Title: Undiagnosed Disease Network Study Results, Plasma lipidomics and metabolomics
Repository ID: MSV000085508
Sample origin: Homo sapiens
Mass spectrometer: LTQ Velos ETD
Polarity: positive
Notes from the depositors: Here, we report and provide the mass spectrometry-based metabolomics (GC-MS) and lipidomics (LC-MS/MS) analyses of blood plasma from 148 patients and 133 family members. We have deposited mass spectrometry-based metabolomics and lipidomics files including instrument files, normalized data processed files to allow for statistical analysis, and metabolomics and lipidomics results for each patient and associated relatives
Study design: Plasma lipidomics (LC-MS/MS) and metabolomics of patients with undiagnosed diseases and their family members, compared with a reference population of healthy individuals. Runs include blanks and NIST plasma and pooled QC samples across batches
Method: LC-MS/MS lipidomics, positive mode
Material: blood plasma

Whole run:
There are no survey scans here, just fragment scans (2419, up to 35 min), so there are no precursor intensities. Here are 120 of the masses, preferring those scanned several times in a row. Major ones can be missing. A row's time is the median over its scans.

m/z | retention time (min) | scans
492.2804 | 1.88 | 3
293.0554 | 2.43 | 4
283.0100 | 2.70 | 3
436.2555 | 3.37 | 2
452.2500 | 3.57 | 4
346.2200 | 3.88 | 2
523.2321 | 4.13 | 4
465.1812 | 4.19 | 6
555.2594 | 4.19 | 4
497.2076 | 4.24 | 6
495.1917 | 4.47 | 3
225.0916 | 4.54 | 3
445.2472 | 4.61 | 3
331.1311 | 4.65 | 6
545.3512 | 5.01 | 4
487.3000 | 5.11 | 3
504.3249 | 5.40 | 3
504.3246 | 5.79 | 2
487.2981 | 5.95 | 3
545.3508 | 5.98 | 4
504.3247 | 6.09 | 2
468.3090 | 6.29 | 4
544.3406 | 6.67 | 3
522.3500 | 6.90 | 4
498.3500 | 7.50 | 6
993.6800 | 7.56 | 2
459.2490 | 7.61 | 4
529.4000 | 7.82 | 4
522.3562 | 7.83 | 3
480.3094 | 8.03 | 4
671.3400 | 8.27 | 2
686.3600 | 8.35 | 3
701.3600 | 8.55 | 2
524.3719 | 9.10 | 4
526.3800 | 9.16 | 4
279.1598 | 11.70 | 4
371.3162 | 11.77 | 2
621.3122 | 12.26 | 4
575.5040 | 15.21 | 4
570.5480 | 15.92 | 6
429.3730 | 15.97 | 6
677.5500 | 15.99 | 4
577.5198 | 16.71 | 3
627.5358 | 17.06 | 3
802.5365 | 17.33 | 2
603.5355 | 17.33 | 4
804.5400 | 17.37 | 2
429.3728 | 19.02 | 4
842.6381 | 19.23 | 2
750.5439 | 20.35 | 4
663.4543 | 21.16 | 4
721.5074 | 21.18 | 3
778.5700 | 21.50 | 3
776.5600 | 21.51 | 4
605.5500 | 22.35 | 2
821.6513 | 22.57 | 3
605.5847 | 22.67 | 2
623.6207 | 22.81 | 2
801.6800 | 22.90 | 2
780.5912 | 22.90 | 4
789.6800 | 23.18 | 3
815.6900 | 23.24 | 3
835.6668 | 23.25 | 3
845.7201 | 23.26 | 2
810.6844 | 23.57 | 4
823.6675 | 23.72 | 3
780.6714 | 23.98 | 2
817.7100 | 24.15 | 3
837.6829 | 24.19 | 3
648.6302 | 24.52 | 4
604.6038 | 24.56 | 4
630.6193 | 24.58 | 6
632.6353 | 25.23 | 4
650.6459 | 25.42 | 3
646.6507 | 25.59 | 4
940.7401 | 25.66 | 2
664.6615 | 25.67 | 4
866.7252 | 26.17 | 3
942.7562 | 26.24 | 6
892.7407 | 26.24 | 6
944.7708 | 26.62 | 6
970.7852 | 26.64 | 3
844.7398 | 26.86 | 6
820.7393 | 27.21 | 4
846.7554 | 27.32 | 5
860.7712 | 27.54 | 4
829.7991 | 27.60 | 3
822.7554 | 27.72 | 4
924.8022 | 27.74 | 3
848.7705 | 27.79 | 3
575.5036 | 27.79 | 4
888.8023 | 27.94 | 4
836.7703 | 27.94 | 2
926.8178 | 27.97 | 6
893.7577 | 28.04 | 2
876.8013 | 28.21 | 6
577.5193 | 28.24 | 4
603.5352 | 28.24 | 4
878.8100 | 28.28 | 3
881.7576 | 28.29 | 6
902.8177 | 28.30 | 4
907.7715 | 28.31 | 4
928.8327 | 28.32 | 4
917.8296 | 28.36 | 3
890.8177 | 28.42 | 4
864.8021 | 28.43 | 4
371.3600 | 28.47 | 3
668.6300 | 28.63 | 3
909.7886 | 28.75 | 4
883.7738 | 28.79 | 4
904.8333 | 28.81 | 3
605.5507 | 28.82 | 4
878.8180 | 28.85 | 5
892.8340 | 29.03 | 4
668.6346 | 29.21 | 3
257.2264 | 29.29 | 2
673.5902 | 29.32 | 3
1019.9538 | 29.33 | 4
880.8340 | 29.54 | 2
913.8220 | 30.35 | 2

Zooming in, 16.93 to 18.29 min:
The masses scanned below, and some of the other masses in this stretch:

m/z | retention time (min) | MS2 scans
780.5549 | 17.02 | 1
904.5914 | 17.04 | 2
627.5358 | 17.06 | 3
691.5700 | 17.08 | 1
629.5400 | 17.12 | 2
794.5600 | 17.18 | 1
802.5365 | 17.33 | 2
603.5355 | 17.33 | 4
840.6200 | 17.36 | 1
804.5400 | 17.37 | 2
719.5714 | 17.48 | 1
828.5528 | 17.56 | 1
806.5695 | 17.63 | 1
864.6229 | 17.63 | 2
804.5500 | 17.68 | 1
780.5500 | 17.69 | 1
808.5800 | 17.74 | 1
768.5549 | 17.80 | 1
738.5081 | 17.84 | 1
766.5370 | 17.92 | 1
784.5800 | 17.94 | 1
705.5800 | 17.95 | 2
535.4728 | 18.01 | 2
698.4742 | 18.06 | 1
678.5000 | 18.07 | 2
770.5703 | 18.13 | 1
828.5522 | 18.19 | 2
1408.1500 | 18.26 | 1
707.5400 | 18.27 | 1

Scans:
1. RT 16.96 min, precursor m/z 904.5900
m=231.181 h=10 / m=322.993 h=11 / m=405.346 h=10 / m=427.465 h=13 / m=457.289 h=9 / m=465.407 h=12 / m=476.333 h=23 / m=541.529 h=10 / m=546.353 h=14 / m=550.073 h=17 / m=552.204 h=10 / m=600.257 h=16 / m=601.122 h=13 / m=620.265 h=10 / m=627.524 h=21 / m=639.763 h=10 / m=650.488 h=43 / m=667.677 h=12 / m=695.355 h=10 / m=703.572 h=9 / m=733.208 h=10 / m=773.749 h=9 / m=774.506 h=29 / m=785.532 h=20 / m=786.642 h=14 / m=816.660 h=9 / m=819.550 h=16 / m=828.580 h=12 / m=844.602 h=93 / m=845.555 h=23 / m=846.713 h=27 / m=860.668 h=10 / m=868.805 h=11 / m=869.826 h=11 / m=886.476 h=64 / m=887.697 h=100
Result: Ion formula probably C47H87NO13P+. A better scan would help confirm this.

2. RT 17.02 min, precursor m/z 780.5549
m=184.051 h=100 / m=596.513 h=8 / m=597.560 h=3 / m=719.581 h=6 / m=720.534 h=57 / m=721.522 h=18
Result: Ion formula probably C44H79NO8P+.

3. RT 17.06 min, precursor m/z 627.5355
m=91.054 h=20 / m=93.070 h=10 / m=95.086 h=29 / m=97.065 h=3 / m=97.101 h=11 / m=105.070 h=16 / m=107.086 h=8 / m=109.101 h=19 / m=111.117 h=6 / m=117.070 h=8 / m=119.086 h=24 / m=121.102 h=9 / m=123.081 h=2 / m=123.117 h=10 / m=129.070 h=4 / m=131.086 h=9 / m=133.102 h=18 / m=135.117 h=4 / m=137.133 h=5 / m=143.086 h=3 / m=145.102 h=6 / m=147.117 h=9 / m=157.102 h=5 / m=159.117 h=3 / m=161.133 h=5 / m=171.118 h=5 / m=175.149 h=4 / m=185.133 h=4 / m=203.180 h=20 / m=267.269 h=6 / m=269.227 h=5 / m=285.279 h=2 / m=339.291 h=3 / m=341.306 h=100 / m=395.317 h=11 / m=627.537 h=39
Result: Ion formula probably C41H71O4+.
Peak formulas, by exact mass:
  91.054 C7H7+
  93.070 C7H9+
  95.086 C7H11+
  97.101 C7H13+
  105.070 C8H9+
  107.086 C8H11+
  109.101 C8H13+
  111.117 C8H15+
  117.070 C9H9+
  119.086 C9H11+
  121.102 C9H13+
  123.117 C9H15+
  131.086 C10H11+
  133.102 C10H13+
  135.117 C10H15+
  137.133 C10H17+
  145.102 C11H13+
  147.117 C11H15+
  157.102 C12H13+
  161.133 C12H17+
  171.118 C13H15+
  175.149 C13H19+
  203.180 C15H23+
  267.269 C18H35O+
  269.227 C20H29+
  341.306 C21H41O3+
  395.317 C24H43O4+
  627.537 precursor

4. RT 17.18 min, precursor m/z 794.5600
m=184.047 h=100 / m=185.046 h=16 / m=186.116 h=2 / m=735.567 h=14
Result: Ion formula probably C45H79NO8P+. What was isolated is the M+2 isotope of that ion.

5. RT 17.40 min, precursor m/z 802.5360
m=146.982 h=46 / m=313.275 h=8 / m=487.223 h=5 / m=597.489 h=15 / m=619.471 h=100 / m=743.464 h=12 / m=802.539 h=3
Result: Likely formula C44H78NO8P ([M+Na]+, ion C44H78NNaO8P+).
Peak formulas, by exact mass:
  146.982 C2H5NaO4P+
  313.275 C19H37O3+
  487.223 C25H37NaO6P+
  597.489 C39H65O4+
  743.464 C41H69NaO8P+ (loss of C3H9N)
  802.539 precursor

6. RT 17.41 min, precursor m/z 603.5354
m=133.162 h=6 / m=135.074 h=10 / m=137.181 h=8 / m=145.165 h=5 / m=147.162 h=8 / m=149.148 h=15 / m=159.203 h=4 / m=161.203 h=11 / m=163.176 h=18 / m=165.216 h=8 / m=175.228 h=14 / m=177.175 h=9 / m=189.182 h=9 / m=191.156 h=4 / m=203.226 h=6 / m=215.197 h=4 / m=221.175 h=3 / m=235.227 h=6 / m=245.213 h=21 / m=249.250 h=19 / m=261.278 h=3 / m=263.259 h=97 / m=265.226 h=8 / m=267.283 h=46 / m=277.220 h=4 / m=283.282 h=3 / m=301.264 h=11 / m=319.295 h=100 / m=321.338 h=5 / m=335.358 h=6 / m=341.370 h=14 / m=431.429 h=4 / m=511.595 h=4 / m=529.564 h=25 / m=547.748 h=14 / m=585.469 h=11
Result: Ion formula probably C39H71O4+.

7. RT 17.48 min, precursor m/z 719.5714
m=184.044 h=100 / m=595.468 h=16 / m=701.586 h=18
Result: Likely the lipid SM 34:1;O3 (C39H79N2O7P, [M+H]+). A better scan would help confirm this.

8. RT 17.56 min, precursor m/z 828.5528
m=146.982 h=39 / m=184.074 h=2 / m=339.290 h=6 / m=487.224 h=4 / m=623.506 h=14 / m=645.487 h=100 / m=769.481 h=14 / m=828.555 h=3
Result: Likely formula C46H80NO8P ([M+Na]+, ion C46H80NNaO8P+). Likely class: Glycerophospholipids.
Peak formulas, by exact mass:
  146.982 C2H5NaO4P+
  339.290 C21H39O3+
  487.224 C25H37NaO6P+
  623.506 C41H67O4+
  769.481 C43H71NaO8P+ (loss of C3H9N)
  828.555 precursor

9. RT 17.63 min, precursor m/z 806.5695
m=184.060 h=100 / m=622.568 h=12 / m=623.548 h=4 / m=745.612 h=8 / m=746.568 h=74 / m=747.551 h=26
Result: Elutes with scan 8, and together they fit one molecule, C46H80NO8P, as [M+Na]+ there and [M+H]+ here. So this ion is probably C46H81NO8P+.

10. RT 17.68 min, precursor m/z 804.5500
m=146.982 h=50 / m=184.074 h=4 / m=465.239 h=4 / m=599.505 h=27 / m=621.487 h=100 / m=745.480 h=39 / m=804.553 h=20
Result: Likely formula C44H80NO8P ([M+Na]+, ion C44H80NNaO8P+).
Peak formulas, by exact mass:
  146.982 C2H5NaO4P+
  599.505 C39H67O4+
  745.480 C41H71NaO8P+ (loss of C3H9N)
  804.553 precursor

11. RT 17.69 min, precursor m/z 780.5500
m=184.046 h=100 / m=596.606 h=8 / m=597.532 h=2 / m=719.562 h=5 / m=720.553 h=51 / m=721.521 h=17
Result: Ion formula probably C44H79NO8P+.

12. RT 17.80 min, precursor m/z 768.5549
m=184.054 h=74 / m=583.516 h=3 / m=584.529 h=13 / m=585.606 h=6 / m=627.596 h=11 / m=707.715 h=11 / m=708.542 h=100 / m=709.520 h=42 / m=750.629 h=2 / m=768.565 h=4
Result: Ion formula probably C43H79NO8P+. A better scan would help confirm this.

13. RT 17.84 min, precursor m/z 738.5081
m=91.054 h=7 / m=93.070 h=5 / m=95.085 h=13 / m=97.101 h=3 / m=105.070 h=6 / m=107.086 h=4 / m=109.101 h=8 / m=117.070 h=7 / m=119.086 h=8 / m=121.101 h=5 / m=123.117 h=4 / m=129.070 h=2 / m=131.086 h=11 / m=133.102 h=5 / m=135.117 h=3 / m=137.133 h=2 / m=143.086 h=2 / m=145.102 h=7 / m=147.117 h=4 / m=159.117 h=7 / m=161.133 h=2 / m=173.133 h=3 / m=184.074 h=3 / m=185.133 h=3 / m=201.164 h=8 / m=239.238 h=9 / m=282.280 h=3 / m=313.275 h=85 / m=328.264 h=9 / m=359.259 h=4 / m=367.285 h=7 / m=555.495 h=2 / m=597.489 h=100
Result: Fragments are those of a phosphatidylethanolamine. Mass fits PE 36:5, C41H72NO8P, as [M+H]+.
Peak formulas, by exact mass:
  91.054 C7H7+
  93.070 C7H9+
  95.085 C7H11+
  105.070 C8H9+
  107.086 C8H11+
  109.101 C8H13+
  117.070 C9H9+
  119.086 C9H11+
  121.101 C9H13+
  123.117 C9H15+
  131.086 C10H11+
  133.102 C10H13+
  145.102 C11H13+
  147.117 C11H15+
  159.117 C12H15+
  201.164 C15H21+
  239.238 C16H31O+
  313.275 C19H37O3+
  328.264 C22H34NO+
  367.285 C22H39O4+
  597.489 C39H65O4+

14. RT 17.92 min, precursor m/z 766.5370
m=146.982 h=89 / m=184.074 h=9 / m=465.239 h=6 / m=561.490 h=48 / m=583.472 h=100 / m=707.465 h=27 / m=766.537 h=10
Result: Likely formula C41H78NO8P ([M+Na]+, ion C41H78NNaO8P+).
Peak formulas, by exact mass:
  146.982 C2H5NaO4P+
  465.239 C23H39NaO6P+
  561.490 C36H65O4+
  707.465 C38H69NaO8P+ (loss of C3H9N)
  766.537 precursor

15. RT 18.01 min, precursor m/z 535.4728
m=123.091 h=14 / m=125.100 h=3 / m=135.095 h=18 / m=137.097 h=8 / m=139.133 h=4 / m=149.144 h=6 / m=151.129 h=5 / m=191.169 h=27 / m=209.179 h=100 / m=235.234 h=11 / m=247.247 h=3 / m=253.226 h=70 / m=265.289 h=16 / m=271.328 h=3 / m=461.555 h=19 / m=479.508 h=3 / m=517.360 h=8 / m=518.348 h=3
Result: Ion formula probably C34H63O4+. A better scan would help confirm this.

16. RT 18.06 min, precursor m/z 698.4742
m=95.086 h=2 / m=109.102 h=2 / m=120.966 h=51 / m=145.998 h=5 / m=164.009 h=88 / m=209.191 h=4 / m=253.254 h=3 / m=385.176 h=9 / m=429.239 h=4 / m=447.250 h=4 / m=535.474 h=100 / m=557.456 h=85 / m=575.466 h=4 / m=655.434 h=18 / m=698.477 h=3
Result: Likely formula C36H70NO8P ([M+Na]+, ion C36H70NNaO8P+).
Peak formulas, by exact mass:
  145.998 C2H6NNaO3P+
  164.009 C2H8NNaO4P+
  385.176 C17H31NaO6P+
  535.474 C34H63O4+
  557.456 C34H62NaO4+
  655.434 C34H65NaO8P+ (loss of C2H5N)
  698.477 precursor

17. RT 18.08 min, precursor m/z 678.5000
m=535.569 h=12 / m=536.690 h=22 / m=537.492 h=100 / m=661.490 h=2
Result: Ion formula probably C36H71NO8P+. What was isolated is the M+2 isotope of that ion.

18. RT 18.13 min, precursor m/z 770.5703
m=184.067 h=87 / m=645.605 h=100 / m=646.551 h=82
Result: Ion formula probably C43H81NO8P+.

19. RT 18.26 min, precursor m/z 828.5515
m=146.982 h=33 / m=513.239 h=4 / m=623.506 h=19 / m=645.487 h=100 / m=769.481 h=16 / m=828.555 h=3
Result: Likely formula C46H80NO8P ([M+Na]+, ion C46H80NNaO8P+).
Peak formulas, by exact mass:
  146.982 C2H5NaO4P+
  513.239 C27H39NaO6P+
  623.506 C41H67O4+
  769.481 C43H71NaO8P+ (loss of C3H9N)
  828.555 precursor

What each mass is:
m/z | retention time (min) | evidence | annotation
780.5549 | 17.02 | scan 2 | tentatively C44H79NO8P+
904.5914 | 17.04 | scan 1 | tentatively C47H87NO13P+
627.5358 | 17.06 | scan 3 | tentatively C41H71O4+
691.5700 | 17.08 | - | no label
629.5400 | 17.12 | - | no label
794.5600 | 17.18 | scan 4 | perhaps an isotope peak of C45H79NO8P+
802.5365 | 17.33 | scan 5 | probably C44H78NO8P [M+Na]+
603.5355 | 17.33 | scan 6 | tentatively C39H71O4+
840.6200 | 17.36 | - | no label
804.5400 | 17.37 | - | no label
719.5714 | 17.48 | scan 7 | likely SM 34:1;O3, C39H79N2O7P [M+H]+
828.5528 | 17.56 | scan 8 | probably C46H80NO8P [M+Na]+
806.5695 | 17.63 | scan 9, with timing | probably [M+H]+ of the molecule that gives 828.5528 (C46H80NO8P)
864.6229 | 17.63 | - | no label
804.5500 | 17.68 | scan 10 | probably C44H80NO8P [M+Na]+
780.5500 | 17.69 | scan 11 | tentatively C44H79NO8P+
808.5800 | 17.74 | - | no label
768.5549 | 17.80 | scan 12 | tentatively C43H79NO8P+
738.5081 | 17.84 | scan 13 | PE 36:5, C41H72NO8P [M+H]+
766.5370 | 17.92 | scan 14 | probably C41H78NO8P [M+Na]+
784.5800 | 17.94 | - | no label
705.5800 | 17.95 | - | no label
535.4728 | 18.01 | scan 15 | tentatively C34H63O4+
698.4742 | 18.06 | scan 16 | probably C36H70NO8P [M+Na]+
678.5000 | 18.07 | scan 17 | perhaps an isotope peak of C36H71NO8P+
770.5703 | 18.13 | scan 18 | tentatively C43H81NO8P+
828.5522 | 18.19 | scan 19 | probably C46H80NO8P [M+Na]+
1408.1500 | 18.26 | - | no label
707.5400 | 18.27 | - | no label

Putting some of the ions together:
- At 17.56 min, 2 masses probably come from one molecule, C46H80NO8P: 828.5528 [M+Na]+ and 806.5695 [M+H]+.